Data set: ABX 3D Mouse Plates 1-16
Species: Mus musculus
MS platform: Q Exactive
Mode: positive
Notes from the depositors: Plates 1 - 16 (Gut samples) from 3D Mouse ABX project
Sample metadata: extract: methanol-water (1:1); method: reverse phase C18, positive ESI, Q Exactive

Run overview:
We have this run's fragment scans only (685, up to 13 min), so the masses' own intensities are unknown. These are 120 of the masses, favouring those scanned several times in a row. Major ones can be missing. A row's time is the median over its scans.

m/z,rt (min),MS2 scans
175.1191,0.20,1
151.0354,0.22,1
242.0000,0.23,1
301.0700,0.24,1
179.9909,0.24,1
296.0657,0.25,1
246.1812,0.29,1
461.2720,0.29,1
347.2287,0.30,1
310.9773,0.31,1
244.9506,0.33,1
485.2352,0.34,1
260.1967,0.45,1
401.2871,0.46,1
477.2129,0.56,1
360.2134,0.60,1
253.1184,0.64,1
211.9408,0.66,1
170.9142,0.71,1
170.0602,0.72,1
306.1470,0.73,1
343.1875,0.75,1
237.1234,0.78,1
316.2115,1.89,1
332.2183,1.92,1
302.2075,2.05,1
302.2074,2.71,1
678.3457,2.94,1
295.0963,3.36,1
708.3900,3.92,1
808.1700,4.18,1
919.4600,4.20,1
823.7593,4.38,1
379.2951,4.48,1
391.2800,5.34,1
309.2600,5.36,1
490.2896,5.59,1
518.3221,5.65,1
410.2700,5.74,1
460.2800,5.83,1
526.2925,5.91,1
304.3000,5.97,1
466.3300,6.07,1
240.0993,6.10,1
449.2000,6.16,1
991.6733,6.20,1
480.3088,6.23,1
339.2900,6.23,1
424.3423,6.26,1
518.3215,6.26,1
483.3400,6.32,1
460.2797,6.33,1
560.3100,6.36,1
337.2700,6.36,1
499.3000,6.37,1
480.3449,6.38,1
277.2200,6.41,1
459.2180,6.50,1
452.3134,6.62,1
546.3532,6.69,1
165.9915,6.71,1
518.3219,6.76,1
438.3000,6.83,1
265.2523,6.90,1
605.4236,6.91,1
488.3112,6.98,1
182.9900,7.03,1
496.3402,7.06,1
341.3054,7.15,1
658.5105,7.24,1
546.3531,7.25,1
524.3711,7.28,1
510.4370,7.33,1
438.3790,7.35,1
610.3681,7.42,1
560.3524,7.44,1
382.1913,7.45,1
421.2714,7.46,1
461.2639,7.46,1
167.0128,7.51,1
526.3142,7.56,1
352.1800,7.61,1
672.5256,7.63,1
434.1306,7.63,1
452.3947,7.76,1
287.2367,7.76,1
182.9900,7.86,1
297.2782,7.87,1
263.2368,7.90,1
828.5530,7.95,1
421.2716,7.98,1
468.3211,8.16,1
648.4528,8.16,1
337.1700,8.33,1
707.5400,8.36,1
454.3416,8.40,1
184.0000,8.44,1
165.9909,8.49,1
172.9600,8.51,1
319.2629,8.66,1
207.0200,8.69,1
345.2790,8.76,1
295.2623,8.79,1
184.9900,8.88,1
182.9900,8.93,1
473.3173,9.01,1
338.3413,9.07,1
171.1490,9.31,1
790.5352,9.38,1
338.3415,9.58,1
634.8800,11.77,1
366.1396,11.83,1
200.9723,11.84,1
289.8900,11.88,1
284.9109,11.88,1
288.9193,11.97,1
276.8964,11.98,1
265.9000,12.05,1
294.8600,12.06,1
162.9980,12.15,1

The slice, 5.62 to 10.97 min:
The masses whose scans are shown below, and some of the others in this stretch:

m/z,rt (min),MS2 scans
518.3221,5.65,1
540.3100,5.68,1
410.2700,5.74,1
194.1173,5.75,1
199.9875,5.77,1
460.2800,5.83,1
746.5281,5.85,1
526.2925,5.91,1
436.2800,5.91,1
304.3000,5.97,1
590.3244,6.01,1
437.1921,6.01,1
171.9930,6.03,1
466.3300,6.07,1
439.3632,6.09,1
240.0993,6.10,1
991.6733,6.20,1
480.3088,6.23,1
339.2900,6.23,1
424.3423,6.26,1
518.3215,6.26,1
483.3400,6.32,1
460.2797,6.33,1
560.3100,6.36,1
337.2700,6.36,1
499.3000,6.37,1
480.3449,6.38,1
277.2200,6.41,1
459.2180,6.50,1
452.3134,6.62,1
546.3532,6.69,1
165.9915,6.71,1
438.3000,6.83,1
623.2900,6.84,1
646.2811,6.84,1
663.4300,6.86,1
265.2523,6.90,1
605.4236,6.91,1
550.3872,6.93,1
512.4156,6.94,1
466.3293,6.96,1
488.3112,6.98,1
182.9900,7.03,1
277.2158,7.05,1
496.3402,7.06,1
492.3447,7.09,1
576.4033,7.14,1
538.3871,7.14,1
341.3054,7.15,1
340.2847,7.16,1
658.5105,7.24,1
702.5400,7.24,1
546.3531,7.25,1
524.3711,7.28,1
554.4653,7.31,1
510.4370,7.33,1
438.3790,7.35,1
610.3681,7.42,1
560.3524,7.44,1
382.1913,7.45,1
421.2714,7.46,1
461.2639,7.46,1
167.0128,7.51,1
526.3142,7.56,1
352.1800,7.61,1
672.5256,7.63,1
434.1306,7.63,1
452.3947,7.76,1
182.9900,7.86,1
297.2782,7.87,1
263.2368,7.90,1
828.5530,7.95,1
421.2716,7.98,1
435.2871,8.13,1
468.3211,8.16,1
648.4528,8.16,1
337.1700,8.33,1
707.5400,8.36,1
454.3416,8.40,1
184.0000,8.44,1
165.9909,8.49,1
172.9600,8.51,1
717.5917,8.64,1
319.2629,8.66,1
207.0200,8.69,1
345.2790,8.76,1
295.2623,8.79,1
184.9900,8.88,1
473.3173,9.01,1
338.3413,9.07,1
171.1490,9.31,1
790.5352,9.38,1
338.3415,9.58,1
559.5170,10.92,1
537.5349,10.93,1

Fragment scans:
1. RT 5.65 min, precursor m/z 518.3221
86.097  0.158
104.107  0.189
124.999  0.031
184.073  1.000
Probably LPC 18:3, C26H48NO7P, as [M+H]+. This ion alone may not settle the call. (p = 0.74).
Peak assignments:
- 184.073 C5H15NO4P+
- 104.107 C5H14NO+
- 86.097 C5H12N+

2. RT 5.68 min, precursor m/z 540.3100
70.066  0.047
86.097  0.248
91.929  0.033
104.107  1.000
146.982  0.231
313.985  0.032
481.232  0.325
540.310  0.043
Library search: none. No formula scored well. Small ions: 104.107 C5H14NO+, 86.097 C5H12N+.

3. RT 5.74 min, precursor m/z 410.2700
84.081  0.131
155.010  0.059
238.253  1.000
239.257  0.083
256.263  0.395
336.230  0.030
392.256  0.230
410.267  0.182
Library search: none. Formula candidates: C26H36NO3+, score 0.89. Small ions: 84.081 C5H10N+.

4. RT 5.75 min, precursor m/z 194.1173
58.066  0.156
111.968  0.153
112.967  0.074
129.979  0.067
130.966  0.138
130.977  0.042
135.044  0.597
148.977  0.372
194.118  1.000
C11H16NO2+; most likely C11H16NO2 as [M]+. No structure assigned.

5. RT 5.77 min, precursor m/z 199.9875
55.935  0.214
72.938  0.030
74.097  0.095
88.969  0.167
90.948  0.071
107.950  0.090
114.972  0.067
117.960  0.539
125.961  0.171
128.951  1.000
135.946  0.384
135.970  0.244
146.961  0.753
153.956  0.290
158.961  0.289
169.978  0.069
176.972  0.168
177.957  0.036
Likely inorganic or metal-containing ion. (p = 0.80)

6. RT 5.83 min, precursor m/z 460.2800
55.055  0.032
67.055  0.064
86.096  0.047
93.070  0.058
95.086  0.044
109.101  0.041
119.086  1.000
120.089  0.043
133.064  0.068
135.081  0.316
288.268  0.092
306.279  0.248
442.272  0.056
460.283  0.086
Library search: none. Formula candidates: C25H38N3O5+, score 0.84. Top candidate: [M+H]+ of C25H37N3O5. Assuming C25H38N3O5+: fragment formulas: 442.272 C25H36N3O4+, 288.268 C20H34N+, 135.081 C9H11O+, 133.064 C9H9O+, 119.086 C9H11+, 109.101 C8H13+, 95.086 C7H11+, 93.070 C7H9+, 86.096 C5H12N+, 67.055 C5H7+.

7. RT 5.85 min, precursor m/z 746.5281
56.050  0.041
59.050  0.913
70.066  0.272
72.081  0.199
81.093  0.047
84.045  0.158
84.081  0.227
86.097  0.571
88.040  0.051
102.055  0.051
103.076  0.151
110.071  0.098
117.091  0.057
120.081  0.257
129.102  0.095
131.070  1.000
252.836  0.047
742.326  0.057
Ion formula probably C36H76NO14+. (p = 0.78).
Peak assignments:
- 131.070 C6H11O3+
- 117.091 C6H13O2+
- 103.076 C5H11O2+
- 59.050 C3H7O+

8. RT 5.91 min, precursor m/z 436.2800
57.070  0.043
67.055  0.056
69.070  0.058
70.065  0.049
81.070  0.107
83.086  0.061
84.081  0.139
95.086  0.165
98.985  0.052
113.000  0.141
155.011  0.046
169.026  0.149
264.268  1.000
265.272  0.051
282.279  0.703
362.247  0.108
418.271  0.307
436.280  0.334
Tentatively the lipid LPE O-16:2 (C21H42NO6P, [M+H]+). (p = 0.69).
Peak assignments:
- 436.280 C21H43NO6P+ precursor
- 418.271 C21H41NO5P+ loss of H2O
- 362.247 C18H37NO4P+ loss of C3H6O2
- 282.279 C18H36NO+
- 264.268 C18H34N+
- 169.026 C4H10O5P+
- 155.011 C3H8O5P+
- 113.000 CH6O4P+
- 98.985 H4O4P+
- 95.086 C7H11+
- 84.081 C5H10N+
- 83.086 C6H11+
- 81.070 C6H9+
- 70.065 C4H8N+
- 69.070 C5H9+
- 67.055 C5H7+
- 57.070 C4H9+

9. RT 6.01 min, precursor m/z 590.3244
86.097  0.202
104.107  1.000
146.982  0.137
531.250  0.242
Tentatively the lipid LPC 22:6 (C30H50NO7P, [M+Na]+). (p = 0.67).
Peak assignments:
- 531.250 C27H41NaO7P+ loss of C3H9N
- 146.982 C2H5NaO4P+
- 104.107 C5H14NO+
- 86.097 C5H12N+

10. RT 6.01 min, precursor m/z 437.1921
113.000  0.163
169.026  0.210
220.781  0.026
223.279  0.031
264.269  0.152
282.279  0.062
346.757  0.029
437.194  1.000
Ion formula probably C24H30NaO6+. A better scan would help confirm this. (p = 0.64).
Peak assignments:
- 437.194 C24H30NaO6+ precursor
- 169.026 C9H6NaO2+

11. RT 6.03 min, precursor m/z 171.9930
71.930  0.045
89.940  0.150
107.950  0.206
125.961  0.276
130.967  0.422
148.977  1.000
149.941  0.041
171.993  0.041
Likely inorganic or metal-containing ion. (p = 0.80)

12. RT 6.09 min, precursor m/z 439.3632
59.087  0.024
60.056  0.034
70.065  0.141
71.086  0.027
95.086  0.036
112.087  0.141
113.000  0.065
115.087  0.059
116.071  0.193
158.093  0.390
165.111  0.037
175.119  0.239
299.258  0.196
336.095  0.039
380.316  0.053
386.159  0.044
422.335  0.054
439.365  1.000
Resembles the [M+H]+ spectrum of C16:0 N-Acyl Arginine (CCCCCCCCCCCCCCCC(=O)NC(CCCN=C(N)N)C(=O)O, m/z 413.3486); the precursor differs by +C2H2. Likely C24H46N4O3, observed as [M+H]+. The link is tentative.
Peak assignments:
- 439.365 C24H47N4O3+ precursor
- 380.316 C23H42NO3+ loss of CH5N3
- 175.119 C6H15N4O2+
- 158.093 C6H12N3O2+
- 116.071 C5H10NO2+
- 115.087 C5H11N2O+
- 112.087 C5H10N3+
- 95.086 C7H11+
- 71.086 C5H11+
- 70.065 C4H8N+

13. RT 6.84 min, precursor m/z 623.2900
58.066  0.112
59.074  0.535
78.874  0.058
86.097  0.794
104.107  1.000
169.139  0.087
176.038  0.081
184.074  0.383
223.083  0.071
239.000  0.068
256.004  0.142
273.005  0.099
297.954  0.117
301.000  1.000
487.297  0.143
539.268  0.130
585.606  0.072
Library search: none. No formula scored well. Small ions: 104.107 C5H14NO+, 86.097 C5H12N+, 58.066 C3H8N+.

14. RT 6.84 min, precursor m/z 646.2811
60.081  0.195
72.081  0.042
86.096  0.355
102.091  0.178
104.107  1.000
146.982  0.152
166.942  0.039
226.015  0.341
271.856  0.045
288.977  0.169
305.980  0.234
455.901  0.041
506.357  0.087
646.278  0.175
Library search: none. No formula scored well. Small ions: 104.107 C5H14NO+, 102.091 C5H12NO+, 86.096 C5H12N+, 60.081 C3H10N+.

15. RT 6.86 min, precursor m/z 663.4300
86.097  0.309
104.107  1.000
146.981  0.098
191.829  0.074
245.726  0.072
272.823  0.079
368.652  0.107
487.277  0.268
Ion formula probably C31H65N2NaO9P+. This ion alone may not settle the call. (p = 0.63).
Peak assignments:
- 487.277 C20H44N2O9P+
- 104.107 C5H14NO+
- 86.097 C5H12N+

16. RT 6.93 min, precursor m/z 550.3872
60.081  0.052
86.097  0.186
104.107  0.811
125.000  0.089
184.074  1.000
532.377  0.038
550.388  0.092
[M+H]+ of LPC 20:1, C28H56NO7P (rule-based lipid annotation).
Peak assignments:
- 550.388 C28H57NO7P+ precursor
- 184.074 C5H15NO4P+
- 125.000 C2H6O4P+
- 104.107 C5H14NO+
- 86.097 C5H12N+
- 60.081 C3H10N+

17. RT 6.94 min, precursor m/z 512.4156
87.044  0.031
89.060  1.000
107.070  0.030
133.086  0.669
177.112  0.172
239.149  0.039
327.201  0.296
C26H58NO8+; most likely C26H54O8 as [M+NH4]+. No structure assigned. (p = 0.96). Likely class: Organooxygen compounds.
Peak assignments:
- 327.201 C14H31O8+
- 177.112 C8H17O4+
- 133.086 C6H13O3+
- 89.060 C4H9O2+

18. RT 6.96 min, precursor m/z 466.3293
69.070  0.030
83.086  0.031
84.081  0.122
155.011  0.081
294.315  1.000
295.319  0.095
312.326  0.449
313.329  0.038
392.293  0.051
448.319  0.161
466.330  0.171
C23H49NO6P+; most likely C23H48NO6P as [M+H]+. No structure assigned. (p = 0.97).
Peak assignments:
- 466.330 C23H49NO6P+ precursor
- 448.319 C23H47NO5P+ loss of H2O
- 392.293 C20H43NO4P+ loss of C3H6O2
- 312.326 C20H42NO+
- 294.315 C20H40N+
- 155.011 C3H8O5P+
- 84.081 C5H10N+

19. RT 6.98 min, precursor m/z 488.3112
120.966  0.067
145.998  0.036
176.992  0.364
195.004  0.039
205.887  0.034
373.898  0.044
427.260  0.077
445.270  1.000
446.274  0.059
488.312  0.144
Elutes with scan 18, and together they fit one molecule, C23H48NO6P, as [M+H]+ there and [M+Na]+ here. Probably LPE O-18:1, C23H48NO6P, as [M+Na]+. (p = 0.72).
Peak assignments:
- 488.312 C23H48NNaO6P+ precursor
- 445.270 C21H43NaO6P+ loss of C2H5N
- 427.260 C21H41NaO5P+ loss of C2H7NO
- 176.992 C3H7NaO5P+

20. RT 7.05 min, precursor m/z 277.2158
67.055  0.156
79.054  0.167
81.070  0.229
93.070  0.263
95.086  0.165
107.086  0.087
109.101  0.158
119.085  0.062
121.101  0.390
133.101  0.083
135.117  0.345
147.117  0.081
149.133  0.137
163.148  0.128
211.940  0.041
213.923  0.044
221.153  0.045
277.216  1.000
Ion formula C18H29O2+; adduct and structure open. (p = 1.00).
Peak assignments:
- 277.216 C18H29O2+ precursor
- 221.153 C14H21O2+ loss of C4H8
- 163.148 C12H19+
- 149.133 C11H17+
- 147.117 C11H15+
- 135.117 C10H15+
- 133.101 C10H13+
- 121.101 C9H13+
- 119.085 C9H11+
- 109.101 C8H13+
- 107.086 C8H11+
- 95.086 C7H11+
- 93.070 C7H9+
- 81.070 C6H9+
- 79.054 C6H7+
- 67.055 C5H7+

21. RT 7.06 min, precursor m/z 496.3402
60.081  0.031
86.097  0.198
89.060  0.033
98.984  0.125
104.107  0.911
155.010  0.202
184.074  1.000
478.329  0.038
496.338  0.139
Level 3: LPC 16:0 | C24H50NO7P | [M+H]+.
Peak assignments:
- 496.338 C24H51NO7P+ precursor
- 184.074 C5H15NO4P+
- 155.010 C3H8O5P+
- 104.107 C5H14NO+
- 98.984 H4O4P+
- 86.097 C5H12N+

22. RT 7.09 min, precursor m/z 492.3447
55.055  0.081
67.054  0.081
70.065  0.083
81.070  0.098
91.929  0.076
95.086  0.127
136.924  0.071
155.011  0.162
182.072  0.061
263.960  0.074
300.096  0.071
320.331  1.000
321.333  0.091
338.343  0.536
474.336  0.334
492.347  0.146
Lipid LPE O-20:2 (C25H50NO6P, [M+H]+); chains and positions are not fixed. (p = 0.91).
Peak assignments:
- 492.347 C25H51NO6P+ precursor
- 474.336 C25H49NO5P+ loss of H2O
- 338.343 C22H44NO+
- 320.331 C22H42N+
- 155.011 C3H8O5P+
- 95.086 C7H11+
- 81.070 C6H9+
- 70.065 C4H8N+
- 67.054 C5H7+
- 55.055 C4H7+

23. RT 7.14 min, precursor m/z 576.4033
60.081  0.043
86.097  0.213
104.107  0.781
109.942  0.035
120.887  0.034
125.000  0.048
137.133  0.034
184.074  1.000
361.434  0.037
lysophosphatidylcholine; LPC 22:2; C30H58NO7P; [M+H]+.
Peak assignments:
- 184.074 C5H15NO4P+
- 125.000 C2H6O4P+
- 104.107 C5H14NO+
- 86.097 C5H12N+
- 60.081 C3H10N+

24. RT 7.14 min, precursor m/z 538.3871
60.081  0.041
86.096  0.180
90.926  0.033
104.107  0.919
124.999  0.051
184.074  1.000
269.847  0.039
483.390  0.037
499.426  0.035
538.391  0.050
Fragments are those of a lysophosphatidylcholine. Mass fits LPC 19:0, C27H56NO7P, as [M+H]+.
Peak assignments:
- 538.391 C27H57NO7P+ precursor
- 184.074 C5H15NO4P+
- 124.999 C2H6O4P+
- 104.107 C5H14NO+
- 86.096 C5H12N+
- 60.081 C3H10N+

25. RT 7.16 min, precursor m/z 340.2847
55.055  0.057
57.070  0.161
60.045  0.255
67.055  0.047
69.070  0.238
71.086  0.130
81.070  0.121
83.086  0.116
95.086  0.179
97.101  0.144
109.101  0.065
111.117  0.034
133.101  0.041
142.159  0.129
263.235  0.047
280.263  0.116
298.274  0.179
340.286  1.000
Ion formula C20H38NO3+; adduct and structure open. (p = 1.00).
Peak assignments:
- 340.286 C20H38NO3+ precursor
- 298.274 C18H36NO2+ loss of C2H2O
- 280.263 C18H34NO+ loss of C2H4O2
- 142.159 C9H20N+
- 133.101 C10H13+
- 111.117 C8H15+
- 109.101 C8H13+
- 97.101 C7H13+
- 95.086 C7H11+
- 83.086 C6H11+
- 81.070 C6H9+
- 71.086 C5H11+
- 69.070 C5H9+
- 67.055 C5H7+
- 60.045 C2H6NO+
- 57.070 C4H9+
- 55.055 C4H7+

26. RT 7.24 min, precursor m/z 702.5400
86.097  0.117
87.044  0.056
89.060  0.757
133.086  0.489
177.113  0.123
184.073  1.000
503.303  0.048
Formula only (level 4): ion C39H77NO7P+; adduct uncertain.
Peak assignments:
- 184.073 C5H15NO4P+
- 87.044 C4H7O2+
- 86.097 C5H12N+

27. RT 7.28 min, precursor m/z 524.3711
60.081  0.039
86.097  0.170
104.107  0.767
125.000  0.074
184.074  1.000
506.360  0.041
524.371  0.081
Fragments are those of a lysophosphatidylcholine. Mass fits LPC 18:0, C26H54NO7P, as [M+H]+.
Peak assignments:
- 524.371 C26H55NO7P+ precursor
- 506.360 C26H53NO6P+ loss of H2O
- 184.074 C5H15NO4P+
- 125.000 C2H6O4P+
- 104.107 C5H14NO+
- 86.097 C5H12N+

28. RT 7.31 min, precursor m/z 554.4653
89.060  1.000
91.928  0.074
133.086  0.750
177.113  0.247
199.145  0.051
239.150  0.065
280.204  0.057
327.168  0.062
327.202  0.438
C29H64NO8+; most likely C29H60O8 as [M+NH4]+. No structure assigned. (p = 0.99).
Ranked candidates for C29H60O8 [M+NH4]+:
- CCCCCCCCCCCCCCCOCCOCCOCCOCCOCCOCCOCCO 0.24
- CCCCCCCCCCCCCC(C)OCCOCCOCCOCCOCCOCCOCCO (in silico) 0.06
- something else 0.70
Peak assignments:
- 327.202 C14H31O8+
- 239.150 C10H23O6+

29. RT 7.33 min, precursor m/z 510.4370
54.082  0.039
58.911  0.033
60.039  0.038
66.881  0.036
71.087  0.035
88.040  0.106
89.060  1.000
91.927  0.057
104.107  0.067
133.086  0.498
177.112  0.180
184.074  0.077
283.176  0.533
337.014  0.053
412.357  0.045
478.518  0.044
C27H60NO7+; most likely C27H56O7 as [M+NH4]+. No structure assigned. (p = 0.93).
Ranked candidates for C27H56O7 [M+NH4]+:
- CCCCCCCCCCCCCCCOCCOCCOCCOCCOCCOCCO 0.36
- CCCCCCCCCCCCCC(C)OCCOCCOCCOCCOCCOCCO (in silico) 0.07
- something else 0.57
Peak assignments:
- 283.176 C12H27O7+

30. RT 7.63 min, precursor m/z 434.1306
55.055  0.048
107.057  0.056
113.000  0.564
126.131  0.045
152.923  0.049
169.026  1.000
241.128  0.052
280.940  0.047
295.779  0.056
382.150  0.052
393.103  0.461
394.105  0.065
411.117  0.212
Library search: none. Formula candidates: C14H26N3NaO9P+, score 0.23.

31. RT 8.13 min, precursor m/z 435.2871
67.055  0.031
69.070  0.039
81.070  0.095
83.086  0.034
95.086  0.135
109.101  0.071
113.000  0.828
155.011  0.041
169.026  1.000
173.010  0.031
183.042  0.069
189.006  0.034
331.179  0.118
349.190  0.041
C22H44O6P+; most likely C22H43O6P as [M+H]+. No structure assigned. (p = 0.96).
Ranked candidates for C22H43O6P [M+H]+:
- CCCCCCCCC=CCCCCCCC=COCC(O)COP(=O)(O)OC (in silico) 0.15
- something else 0.85
Peak assignments:
- 183.042 C5H12O5P+
- 169.026 C4H10O5P+
- 155.011 C3H8O5P+
- 113.000 CH6O4P+
- 109.101 C8H13+
- 95.086 C7H11+
- 81.070 C6H9+

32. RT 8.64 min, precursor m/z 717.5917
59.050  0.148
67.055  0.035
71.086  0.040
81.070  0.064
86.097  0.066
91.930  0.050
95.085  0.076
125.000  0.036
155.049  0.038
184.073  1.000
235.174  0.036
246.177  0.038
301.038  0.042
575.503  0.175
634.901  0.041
SM 35:1;O2, C40H81N2O6P, [M+H]+; sphingomyelin by its class-specific fragments.
Peak assignments:
- 184.073 C5H15NO4P+
- 95.085 C7H11+
- 86.097 C5H12N+
- 81.070 C6H9+
- 71.086 C5H11+
- 59.050 C3H7O+

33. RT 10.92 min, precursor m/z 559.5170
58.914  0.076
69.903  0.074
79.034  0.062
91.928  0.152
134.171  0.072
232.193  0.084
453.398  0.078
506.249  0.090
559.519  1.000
Ion formula C34H68N2NaO2+; adduct and structure open. This ion alone may not settle the call.

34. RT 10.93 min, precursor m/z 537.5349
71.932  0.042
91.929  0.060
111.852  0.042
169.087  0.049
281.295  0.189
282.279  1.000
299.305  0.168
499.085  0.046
[M+H]+ of C34H68N2O2; a weak lead is N-[2-(hexadecanoylamino)ethyl]hexadecanamide, CCCCCCCCCCCCCCCC(=O)NCCNC(=O)CCCCCCCCCCCCCCC or something close to it. (p = 0.54). Likely class: Fatty Acyls.
Peak assignments:
- 299.305 C18H39N2O+
- 282.279 C18H36NO+
- 281.295 C18H37N2+

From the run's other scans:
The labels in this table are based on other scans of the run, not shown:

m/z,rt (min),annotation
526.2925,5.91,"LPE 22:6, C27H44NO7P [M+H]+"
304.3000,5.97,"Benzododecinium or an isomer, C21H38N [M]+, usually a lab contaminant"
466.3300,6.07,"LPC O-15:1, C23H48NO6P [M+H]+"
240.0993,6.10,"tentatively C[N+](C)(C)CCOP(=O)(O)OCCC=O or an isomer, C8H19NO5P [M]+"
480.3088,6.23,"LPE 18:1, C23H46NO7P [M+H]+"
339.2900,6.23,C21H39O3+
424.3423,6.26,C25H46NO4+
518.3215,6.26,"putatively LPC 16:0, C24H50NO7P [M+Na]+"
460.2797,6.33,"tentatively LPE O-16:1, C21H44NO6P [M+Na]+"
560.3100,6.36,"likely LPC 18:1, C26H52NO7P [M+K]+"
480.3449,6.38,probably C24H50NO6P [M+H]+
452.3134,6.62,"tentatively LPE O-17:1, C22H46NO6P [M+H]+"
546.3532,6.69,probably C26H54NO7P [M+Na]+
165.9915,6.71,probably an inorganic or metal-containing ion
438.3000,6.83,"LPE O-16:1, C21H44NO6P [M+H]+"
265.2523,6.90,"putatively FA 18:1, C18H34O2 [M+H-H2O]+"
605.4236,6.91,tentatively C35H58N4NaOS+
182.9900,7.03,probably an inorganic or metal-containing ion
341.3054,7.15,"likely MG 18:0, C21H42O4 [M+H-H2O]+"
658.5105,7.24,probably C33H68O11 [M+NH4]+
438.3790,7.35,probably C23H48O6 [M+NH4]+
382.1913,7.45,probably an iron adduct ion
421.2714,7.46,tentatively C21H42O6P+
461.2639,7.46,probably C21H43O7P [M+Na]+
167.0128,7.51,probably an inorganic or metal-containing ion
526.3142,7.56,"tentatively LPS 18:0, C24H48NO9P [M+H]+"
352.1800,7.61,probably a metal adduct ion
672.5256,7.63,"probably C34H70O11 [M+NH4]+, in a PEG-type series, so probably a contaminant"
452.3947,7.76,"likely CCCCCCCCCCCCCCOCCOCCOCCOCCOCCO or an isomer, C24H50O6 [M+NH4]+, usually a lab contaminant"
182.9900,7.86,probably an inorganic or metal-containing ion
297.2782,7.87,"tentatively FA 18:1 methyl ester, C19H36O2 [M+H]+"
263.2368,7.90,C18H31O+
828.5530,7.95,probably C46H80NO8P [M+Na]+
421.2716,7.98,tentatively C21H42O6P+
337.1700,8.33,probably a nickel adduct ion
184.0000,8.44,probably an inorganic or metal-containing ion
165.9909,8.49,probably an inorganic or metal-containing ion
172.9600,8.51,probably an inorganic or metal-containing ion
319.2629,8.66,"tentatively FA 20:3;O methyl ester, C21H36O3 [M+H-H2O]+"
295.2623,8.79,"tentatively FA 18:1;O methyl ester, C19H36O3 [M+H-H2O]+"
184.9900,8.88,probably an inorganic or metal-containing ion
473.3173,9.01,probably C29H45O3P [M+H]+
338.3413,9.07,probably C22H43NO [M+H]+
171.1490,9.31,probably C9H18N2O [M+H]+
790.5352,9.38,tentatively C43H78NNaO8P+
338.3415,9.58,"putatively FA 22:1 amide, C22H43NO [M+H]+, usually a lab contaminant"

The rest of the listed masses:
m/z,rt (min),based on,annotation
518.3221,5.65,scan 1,"likely LPC 18:3, C26H48NO7P [M+H]+"
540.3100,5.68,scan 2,unassigned
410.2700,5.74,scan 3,unassigned
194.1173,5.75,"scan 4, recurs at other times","probably C11H16NO2 [M]+ (perhaps background, or a peak's tail)"
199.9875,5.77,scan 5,probably an inorganic or metal-containing ion
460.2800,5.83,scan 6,unassigned
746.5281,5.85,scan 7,tentatively C36H76NO14+
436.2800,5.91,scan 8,"tentatively LPE O-16:2, C21H42NO6P [M+H]+"
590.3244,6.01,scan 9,"tentatively LPC 22:6, C30H50NO7P [M+Na]+"
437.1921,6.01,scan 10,tentatively C24H30NaO6+
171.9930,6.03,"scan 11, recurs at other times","probably an inorganic or metal-containing ion (perhaps background, or a peak's tail)"
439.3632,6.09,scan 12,probably C24H46N4O3 [M+H]+
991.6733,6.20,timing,probably [2M+H]+ of the molecule that gives 518.3215 (putatively LPC 16:0)
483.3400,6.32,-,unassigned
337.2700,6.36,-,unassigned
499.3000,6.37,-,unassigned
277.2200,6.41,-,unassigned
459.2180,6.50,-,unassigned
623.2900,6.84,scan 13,unassigned
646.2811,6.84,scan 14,unassigned
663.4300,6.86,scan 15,tentatively C31H65N2NaO9P+
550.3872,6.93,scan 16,"LPC 20:1, C28H56NO7P [M+H]+"
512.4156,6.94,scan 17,"probably C26H54O8 [M+NH4]+, in a PEG-type series, so probably a contaminant"
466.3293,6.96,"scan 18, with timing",probably [M+H]+ of the molecule that gives 488.3112 (likely LPE O-18:1)
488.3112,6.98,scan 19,"likely LPE O-18:1, C23H48NO6P [M+Na]+"
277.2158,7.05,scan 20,C18H29O2+
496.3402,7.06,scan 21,"LPC 16:0, C24H50NO7P [M+H]+"
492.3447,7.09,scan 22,"LPE O-20:2, C25H50NO6P [M+H]+"
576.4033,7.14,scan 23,"LPC 22:2, C30H58NO7P [M+H]+"
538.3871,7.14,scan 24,"LPC 19:0, C27H56NO7P [M+H]+"
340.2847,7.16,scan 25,C20H38NO3+
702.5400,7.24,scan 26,C39H77NO7P+
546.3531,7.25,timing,probably [M+Na]+ of the molecule that gives 524.3711 (LPC 18:0)
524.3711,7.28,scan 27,"LPC 18:0, C26H54NO7P [M+H]+"
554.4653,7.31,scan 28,probably C29H60O8 [M+NH4]+
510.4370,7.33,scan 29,probably C27H56O7 [M+NH4]+
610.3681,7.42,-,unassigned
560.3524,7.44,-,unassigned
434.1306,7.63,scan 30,unassigned
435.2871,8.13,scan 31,probably C22H43O6P [M+H]+
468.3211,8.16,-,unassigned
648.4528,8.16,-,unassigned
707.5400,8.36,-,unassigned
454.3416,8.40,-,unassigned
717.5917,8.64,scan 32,"SM 35:1;O2, C40H81N2O6P [M+H]+"
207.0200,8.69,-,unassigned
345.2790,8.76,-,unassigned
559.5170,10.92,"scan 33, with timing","probably [M+Na]+ of the molecule that gives 537.5349 (tentatively N-[2-(hexadecanoylamino)ethyl]hexadecanamide or an isomer), usually a lab contaminant"
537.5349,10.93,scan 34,"tentatively N-[2-(hexadecanoylamino)ethyl]hexadecanamide or an isomer, C34H68N2O2 [M+H]+, usually a lab contaminant"

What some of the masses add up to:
- At 6.26 min, 2 masses probably come from one molecule, putatively LPC 16:0 (C24H50NO7P): 518.3215 [M+Na]+ and 991.6733 [2M+H]+.
- At 6.98 min, 2 masses probably come from one molecule, likely LPE O-18:1 (C23H48NO6P): 488.3112 [M+Na]+ and 466.3293 [M+H]+.
- At 7.28 min, 2 masses probably come from one molecule, LPC 18:0 (C26H54NO7P): 524.3711 [M+H]+ and 546.3531 [M+Na]+.
- At 10.93 min, 2 masses probably come from one molecule, tentatively N-[2-(hexadecanoylamino)ethyl]hexadecanamide or an isomer (C34H68N2O2), usually a lab contaminant: 537.5349 [M+H]+ and 559.5170 [M+Na]+.